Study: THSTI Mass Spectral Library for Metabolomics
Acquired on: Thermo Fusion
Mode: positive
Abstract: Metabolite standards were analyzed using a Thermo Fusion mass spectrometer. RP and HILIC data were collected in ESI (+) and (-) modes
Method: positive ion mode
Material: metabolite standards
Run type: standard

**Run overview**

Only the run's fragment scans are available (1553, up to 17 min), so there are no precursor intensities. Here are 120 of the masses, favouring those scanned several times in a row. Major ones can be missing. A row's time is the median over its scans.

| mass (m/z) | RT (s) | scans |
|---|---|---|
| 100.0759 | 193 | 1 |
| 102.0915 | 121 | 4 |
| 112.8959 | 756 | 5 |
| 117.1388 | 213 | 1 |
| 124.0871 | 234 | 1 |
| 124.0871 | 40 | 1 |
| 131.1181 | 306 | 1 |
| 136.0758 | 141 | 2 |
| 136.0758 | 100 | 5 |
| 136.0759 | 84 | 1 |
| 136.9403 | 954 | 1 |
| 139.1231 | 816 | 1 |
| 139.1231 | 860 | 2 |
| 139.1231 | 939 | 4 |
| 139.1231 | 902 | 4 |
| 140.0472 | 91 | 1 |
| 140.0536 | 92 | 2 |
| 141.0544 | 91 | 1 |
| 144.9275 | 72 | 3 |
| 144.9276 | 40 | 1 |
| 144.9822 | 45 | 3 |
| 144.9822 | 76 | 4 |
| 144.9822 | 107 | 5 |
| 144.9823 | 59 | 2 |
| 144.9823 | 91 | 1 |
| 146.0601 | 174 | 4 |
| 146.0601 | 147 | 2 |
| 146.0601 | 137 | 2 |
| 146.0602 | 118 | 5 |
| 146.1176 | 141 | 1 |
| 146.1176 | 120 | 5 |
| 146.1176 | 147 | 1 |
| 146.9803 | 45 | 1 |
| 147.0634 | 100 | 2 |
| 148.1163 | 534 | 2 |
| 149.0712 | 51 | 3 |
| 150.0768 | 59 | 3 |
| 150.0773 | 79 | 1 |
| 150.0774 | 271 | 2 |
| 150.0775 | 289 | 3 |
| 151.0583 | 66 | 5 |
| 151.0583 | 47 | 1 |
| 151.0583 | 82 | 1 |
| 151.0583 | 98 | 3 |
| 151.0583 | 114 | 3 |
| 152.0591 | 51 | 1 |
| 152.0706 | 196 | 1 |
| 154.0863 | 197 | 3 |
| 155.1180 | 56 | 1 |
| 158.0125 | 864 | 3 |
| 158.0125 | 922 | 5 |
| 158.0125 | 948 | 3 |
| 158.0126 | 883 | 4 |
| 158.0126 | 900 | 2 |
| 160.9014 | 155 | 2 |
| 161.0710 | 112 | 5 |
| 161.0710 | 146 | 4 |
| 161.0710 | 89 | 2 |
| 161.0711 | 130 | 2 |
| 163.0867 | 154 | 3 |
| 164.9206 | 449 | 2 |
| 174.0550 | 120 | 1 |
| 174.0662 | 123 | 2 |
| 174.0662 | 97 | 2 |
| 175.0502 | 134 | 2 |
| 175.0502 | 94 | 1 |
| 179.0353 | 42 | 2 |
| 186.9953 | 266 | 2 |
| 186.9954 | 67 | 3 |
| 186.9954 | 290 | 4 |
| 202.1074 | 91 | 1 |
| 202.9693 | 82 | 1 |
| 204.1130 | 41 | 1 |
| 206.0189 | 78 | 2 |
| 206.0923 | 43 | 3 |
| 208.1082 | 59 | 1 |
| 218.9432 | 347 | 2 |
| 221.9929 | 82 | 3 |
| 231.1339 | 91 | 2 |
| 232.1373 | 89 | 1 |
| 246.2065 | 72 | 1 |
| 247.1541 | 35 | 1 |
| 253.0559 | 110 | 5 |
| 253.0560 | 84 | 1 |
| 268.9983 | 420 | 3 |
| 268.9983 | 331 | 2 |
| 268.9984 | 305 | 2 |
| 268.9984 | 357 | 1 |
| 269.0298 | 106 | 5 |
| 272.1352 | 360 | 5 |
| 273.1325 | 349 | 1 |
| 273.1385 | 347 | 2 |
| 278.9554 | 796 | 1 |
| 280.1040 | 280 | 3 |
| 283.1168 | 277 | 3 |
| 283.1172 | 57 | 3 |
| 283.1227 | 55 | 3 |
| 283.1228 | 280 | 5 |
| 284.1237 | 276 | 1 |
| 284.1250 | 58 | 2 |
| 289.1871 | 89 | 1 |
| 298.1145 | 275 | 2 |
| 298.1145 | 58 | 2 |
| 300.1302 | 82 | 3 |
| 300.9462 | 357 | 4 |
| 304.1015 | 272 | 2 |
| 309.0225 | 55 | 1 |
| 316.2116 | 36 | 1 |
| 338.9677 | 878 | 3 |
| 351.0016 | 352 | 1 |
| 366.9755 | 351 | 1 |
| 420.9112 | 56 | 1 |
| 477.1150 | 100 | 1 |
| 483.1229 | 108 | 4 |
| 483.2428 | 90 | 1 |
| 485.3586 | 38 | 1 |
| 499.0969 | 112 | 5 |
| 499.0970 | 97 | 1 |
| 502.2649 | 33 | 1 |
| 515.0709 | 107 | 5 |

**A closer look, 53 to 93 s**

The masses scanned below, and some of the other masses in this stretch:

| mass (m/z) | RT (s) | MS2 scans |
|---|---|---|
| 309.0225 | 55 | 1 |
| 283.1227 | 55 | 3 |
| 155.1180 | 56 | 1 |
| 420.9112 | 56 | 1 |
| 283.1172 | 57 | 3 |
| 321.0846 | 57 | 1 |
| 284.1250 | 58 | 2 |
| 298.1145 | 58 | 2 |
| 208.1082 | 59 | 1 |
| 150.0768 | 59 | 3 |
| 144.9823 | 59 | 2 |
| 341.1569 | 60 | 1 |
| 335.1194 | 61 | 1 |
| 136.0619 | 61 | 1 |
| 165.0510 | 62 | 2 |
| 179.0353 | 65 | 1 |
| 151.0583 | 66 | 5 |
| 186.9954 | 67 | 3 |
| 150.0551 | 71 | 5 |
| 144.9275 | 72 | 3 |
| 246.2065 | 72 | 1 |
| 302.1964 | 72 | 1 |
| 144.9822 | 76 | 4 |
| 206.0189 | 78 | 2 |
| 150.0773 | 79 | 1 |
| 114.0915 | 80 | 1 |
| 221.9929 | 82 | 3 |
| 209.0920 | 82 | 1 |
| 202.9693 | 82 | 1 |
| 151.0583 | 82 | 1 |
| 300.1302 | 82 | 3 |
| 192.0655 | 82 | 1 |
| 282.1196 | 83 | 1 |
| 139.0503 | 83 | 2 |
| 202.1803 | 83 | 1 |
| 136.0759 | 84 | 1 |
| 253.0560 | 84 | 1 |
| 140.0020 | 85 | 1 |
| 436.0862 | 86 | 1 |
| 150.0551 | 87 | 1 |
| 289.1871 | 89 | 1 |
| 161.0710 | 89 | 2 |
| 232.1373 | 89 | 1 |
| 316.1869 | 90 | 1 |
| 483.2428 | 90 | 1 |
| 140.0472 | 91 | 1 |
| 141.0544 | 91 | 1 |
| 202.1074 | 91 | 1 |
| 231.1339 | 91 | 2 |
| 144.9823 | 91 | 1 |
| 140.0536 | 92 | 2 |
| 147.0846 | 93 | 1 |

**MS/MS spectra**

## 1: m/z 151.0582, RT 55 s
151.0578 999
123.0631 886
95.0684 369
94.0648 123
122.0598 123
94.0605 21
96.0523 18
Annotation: Composition C8H8NO2+; not identified further. What was isolated is the M+1 isotope of that ion.

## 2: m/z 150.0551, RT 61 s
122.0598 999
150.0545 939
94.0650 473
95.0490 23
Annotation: Composition C8H8NO2+; not identified further. Class: Pyridines and derivatives.
Peak assignments: 150.0545 C8H8NO2+ (precursor) | 122.0598 C7H8NO+ | 94.0650 C6H8N+

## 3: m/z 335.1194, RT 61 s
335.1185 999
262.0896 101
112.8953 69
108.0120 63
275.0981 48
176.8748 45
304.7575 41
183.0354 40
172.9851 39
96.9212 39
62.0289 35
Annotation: Tentative composition C21H20O2P+.

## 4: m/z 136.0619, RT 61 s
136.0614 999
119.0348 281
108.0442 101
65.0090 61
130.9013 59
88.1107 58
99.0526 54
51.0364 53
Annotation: Composition C5H6N5+; not identified further.

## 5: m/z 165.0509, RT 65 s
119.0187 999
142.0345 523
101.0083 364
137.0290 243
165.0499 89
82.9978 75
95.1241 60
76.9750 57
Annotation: Reads as magnesium adduct ion (MgC6H9N2O2+).

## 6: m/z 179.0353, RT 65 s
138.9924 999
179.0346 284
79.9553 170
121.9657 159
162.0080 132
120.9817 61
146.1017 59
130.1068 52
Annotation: Likely inorganic or metal-containing ion.

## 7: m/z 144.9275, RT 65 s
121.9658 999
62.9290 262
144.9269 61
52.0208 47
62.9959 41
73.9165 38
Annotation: Likely inorganic or metal-containing ion.

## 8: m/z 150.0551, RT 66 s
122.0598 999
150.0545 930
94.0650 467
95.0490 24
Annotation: Composition C8H8NO2+; not identified further. Class: Pyridines and derivatives.
Peak assignments: 150.0545 C8H8NO2+ (precursor) | 122.0598 C7H8NO+ | 94.0650 C6H8N+

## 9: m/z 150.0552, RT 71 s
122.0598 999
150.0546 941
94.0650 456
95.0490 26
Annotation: Composition C8H8NO2+; not identified further.
Peak assignments: 150.0546 C8H8NO2+ (precursor) | 122.0598 C7H8NO+ | 94.0650 C6H8N+

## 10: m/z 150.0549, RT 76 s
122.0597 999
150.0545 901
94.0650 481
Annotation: Composition C8H8NO2+; not identified further.
Peak assignments: 150.0545 C8H8NO2+ (precursor) | 122.0597 C7H8NO+ | 94.0650 C6H8N+

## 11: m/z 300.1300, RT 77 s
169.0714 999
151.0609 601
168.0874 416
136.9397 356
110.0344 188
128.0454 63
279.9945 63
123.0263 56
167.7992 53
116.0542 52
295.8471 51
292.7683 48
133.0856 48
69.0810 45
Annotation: C11H18N5O5+; most likely C11H17N5O5 as [M+H]+. No structure assigned. Class: Purine nucleosides.
Chance of each structure for C11H17N5O5 [M+H]+: CN1c2c(ncn2C2OC(CO)C(O)C2O)C(=O)NC1N (0.10) | CC1(N)N=C2C(=NCN2C2OC(CO)C(O)C2O)C(=O)N1 (0.07) | none of these (0.83)
Peak assignments: 169.0714 C6H9N4O2+ | 168.0874 C6H10N5O+ | 133.0856 C6H13O3+ | 128.0454 C4H6N3O2+ | 110.0344 C4H4N3O+

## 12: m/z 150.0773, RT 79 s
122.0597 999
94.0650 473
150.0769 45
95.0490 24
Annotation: C6H8N5+; most likely C6H7N5 as [M+H]+. No structure assigned.
Peak assignments: 150.0769 C6H8N5+ (precursor) | 122.0597 C5H6N4+•

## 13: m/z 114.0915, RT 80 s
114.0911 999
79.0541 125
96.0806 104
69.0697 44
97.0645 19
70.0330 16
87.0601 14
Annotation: Composition C6H12NO+; not identified further.
Peak assignments: 114.0911 C6H12NO+ (precursor) | 97.0645 C6H9O+ | 96.0806 C6H10N+ | 79.0541 C6H7+ | 69.0697 C5H9+

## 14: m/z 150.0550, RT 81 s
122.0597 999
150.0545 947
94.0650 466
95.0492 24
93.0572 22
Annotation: Composition C8H8NO2+; not identified further. May be an in-source fragment.
Peak assignments: 150.0545 C8H8NO2+ (precursor) | 122.0597 C7H8NO+ | 94.0650 C6H8N+

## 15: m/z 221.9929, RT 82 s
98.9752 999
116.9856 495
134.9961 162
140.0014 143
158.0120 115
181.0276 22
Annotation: Reads as calcium adduct ion (CaC4H8NO7+).

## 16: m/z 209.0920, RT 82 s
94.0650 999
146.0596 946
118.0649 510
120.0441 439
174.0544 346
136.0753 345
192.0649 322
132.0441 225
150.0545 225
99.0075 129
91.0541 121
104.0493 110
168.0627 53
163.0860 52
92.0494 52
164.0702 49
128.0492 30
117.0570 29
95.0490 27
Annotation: C10H12N2O3, seen as [M+H]+. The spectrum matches Kynurenine, Nc1ccccc1C(=O)CC(N)C(=O)O (MSI level 2). A positional isomer or stereoisomer could give the same spectrum. (Organic oxygen compounds / Organooxygen compounds).
Peak assignments: 192.0649 C10H10NO3+ | 174.0544 C10H8NO2+ | 164.0702 C9H10NO2+ | 150.0545 C8H8NO2+ | 146.0596 C9H8NO+ | 136.0753 C8H10NO+ | 132.0441 C8H6NO+ | 128.0492 C9H6N+ | 120.0441 C7H6NO+ | 118.0649 C8H8N+ | 104.0493 C7H6N+ | 99.0075 C4H3O3+ | 94.0650 C6H8N+ | 92.0494 C6H6N+ | 91.0541 C7H7+

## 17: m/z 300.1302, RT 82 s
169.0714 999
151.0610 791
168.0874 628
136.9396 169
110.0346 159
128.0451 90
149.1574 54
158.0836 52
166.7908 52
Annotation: C11H18N5O5+; most likely C11H17N5O5 as [M+H]+. No structure assigned. Class: Purine nucleosides.
Chance of each structure for C11H17N5O5 [M+H]+: CN1c2c(ncn2C2OC(CO)C(O)C2O)C(=O)NC1N (0.10) | CC1(N)N=C2C(=NCN2C2OC(CO)C(O)C2O)C(=O)N1 (0.07) | none of these (0.83)
Peak assignments: 169.0714 C6H9N4O2+ | 128.0451 C4H6N3O2+ | 110.0346 C4H4N3O+

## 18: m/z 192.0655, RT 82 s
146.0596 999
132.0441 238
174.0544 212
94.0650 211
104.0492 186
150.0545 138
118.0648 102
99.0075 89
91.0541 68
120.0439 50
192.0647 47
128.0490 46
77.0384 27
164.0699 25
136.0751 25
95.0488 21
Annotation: Composition C10H10NO3+; not identified further.
Peak assignments: 192.0647 C10H10NO3+ (precursor) | 174.0544 C10H8NO2+ | 150.0545 C8H8NO2+ | 146.0596 C9H8NO+ | 132.0441 C8H6NO+ | 128.0490 C9H6N+ | 120.0439 C7H6NO+ | 118.0648 C8H8N+ | 104.0492 C7H6N+ | 99.0075 C4H3O3+ | 94.0650 C6H8N+ | 91.0541 C7H7+

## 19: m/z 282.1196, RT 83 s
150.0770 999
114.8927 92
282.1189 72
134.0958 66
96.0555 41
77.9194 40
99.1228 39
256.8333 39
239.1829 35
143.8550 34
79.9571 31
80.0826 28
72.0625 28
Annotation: Composition C11H16N5O4+; not identified further. Class: Purine nucleosides.
Peak assignments: 282.1189 C11H16N5O4+ (precursor) | 150.0770 C6H8N5+ | 134.0958 C9H12N+ | 96.0555 C4H6N3+

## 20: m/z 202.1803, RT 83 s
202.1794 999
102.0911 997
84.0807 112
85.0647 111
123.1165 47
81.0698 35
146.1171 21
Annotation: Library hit: 4-Hydroxy-1-(2-hydroxyethyl)-2,2,6,6-tetramethylpiperidine; C11H23NO2; [M+H]+; CC1(C)CC(O)CC(C)(C)N1CCO. Regioisomers cannot be ruled out by MS2.
Peak assignments: 202.1794 C11H24NO2+ (precursor) | 146.1171 C7H16NO2+ | 123.1165 C9H15+ | 102.0911 C5H12NO+ | 85.0647 C5H9O+ | 84.0807 C5H10N+ tetrahydropyridinium (piperidine type) | 81.0698 C6H9+

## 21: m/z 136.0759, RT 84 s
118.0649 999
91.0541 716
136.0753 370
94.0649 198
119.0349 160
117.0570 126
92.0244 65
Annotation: Composition C8H10NO+; not identified further. May be an in-source fragment.
Peak assignments: 136.0753 C8H10NO+ (precursor) | 118.0649 C8H8N+ | 117.0570 C8H7N+• | 94.0649 C6H8N+ | 91.0541 C7H7+

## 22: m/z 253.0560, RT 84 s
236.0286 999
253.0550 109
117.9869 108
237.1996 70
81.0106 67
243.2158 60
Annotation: Precursor loses NH3 to 236.0286. Tentative formulas, best first: C10H10FN4OS+ 0.14.

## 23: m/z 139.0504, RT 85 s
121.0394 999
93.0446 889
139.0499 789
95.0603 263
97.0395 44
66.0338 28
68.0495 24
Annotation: Putatively Urocanic acid (C6H6N2O2, [M+H]+): O=C(O)C=Cc1c[nH]cn1 No standard was run, so an isomer is possible.
Peak assignments: 139.0499 C6H7N2O2+ (precursor) | 121.0394 C6H5N2O+ | 97.0395 C4H5N2O+ | 95.0603 C5H7N2+ | 93.0446 C5H5N2+ | 68.0495 C4H6N+ | 66.0338 C4H4N+

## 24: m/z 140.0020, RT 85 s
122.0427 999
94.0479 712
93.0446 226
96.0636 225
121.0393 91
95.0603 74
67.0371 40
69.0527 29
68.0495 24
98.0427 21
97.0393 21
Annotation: No annotation.

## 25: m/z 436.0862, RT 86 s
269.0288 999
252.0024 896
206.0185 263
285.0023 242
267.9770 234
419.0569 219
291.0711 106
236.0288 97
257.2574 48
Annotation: No annotation.

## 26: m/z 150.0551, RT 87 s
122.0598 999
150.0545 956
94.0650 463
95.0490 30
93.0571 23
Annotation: Composition C8H8NO2+; not identified further. May be an in-source fragment.
Peak assignments: 150.0545 C8H8NO2+ (precursor) | 122.0598 C7H8NO+ | 94.0650 C6H8N+

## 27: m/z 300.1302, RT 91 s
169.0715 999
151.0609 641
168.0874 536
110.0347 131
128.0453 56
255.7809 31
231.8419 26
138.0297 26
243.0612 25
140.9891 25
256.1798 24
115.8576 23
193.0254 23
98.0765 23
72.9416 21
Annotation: C11H18N5O5+; most likely C11H17N5O5 as [M+H]+. No structure assigned.
Chance of each structure for C11H17N5O5 [M+H]+: CN1c2c(ncn2C2OC(CO)C(O)C2O)C(=O)NC1N (0.10) | CC1(N)N=C2C(=NCN2C2OC(CO)C(O)C2O)C(=O)N1 (0.07) | none of these (0.83)
Peak assignments: 169.0715 C6H9N4O2+ | 168.0874 C6H10N5O+ | 128.0453 C4H6N3O2+ | 110.0347 C4H4N3O+

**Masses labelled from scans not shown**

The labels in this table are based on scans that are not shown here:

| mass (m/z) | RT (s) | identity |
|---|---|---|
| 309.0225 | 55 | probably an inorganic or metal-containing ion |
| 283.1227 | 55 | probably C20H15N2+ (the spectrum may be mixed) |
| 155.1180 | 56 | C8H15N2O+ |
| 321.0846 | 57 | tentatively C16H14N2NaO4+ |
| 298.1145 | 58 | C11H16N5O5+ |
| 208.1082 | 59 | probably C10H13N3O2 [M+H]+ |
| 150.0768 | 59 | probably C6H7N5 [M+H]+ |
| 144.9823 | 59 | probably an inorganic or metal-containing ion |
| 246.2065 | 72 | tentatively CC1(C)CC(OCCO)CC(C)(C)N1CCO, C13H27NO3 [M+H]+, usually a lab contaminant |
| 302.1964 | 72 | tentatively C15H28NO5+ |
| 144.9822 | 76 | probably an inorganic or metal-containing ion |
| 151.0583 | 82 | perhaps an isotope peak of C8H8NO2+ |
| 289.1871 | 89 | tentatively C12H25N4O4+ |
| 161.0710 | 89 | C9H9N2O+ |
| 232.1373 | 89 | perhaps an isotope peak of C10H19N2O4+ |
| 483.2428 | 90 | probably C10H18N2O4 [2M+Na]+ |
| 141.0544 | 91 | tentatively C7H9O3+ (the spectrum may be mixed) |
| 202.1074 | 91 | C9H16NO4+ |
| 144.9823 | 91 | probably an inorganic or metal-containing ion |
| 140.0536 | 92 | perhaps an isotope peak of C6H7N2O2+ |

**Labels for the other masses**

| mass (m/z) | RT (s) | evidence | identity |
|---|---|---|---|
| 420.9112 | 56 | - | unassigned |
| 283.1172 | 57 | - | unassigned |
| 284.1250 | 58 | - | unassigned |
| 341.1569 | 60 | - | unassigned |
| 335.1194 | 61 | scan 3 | tentatively C21H20O2P+ |
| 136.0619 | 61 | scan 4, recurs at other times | probably C5H6N5+ (perhaps background, or a peak's tail) |
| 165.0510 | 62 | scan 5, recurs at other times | probably a magnesium adduct ion (perhaps background, or a peak's tail) |
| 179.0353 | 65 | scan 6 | probably an inorganic or metal-containing ion |
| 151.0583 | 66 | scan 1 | perhaps an isotope peak of C8H8NO2+ |
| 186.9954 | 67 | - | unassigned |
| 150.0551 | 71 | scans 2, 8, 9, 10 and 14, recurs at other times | C8H8NO2+ (perhaps background, or a peak's tail) |
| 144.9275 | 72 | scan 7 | probably an inorganic or metal-containing ion |
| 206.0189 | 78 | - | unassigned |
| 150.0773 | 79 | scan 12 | probably C6H7N5 [M+H]+ |
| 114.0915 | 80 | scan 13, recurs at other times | C6H12NO+ (perhaps background, or a peak's tail) |
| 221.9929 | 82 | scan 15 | probably a calcium adduct ion |
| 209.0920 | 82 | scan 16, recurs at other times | putatively Kynurenine, C10H12N2O3 [M+H]+ (perhaps background, or a peak's tail) |
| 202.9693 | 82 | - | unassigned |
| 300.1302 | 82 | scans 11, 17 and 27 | probably C11H17N5O5 [M+H]+ |
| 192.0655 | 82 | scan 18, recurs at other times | C10H10NO3+ (perhaps background, or a peak's tail) |
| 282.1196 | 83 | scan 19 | C11H16N5O4+ |
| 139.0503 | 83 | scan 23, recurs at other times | putatively Urocanic acid, C6H6N2O2 [M+H]+ (perhaps background, or a peak's tail) |
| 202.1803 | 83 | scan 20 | putatively 4-Hydroxy-1-(2-hydroxyethyl)-2,2,6,6-tetramethylpiperidine, C11H23NO2 [M+H]+, usually a lab contaminant |
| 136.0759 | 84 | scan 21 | C8H10NO+ |
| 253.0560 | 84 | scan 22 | unassigned |
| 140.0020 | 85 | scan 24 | unassigned |
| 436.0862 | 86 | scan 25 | unassigned |
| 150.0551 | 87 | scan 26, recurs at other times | C8H8NO2+ (perhaps background, or a peak's tail) |
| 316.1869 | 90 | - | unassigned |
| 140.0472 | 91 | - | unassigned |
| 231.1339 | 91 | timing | probably [M+H]+ of the molecule that gives 483.2428 (C10H18N2O4) |
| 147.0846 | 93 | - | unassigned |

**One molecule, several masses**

- At 90 s, 2 masses probably come from one molecule, C10H18N2O4: 483.2428 [2M+Na]+ and 231.1339 [M+H]+.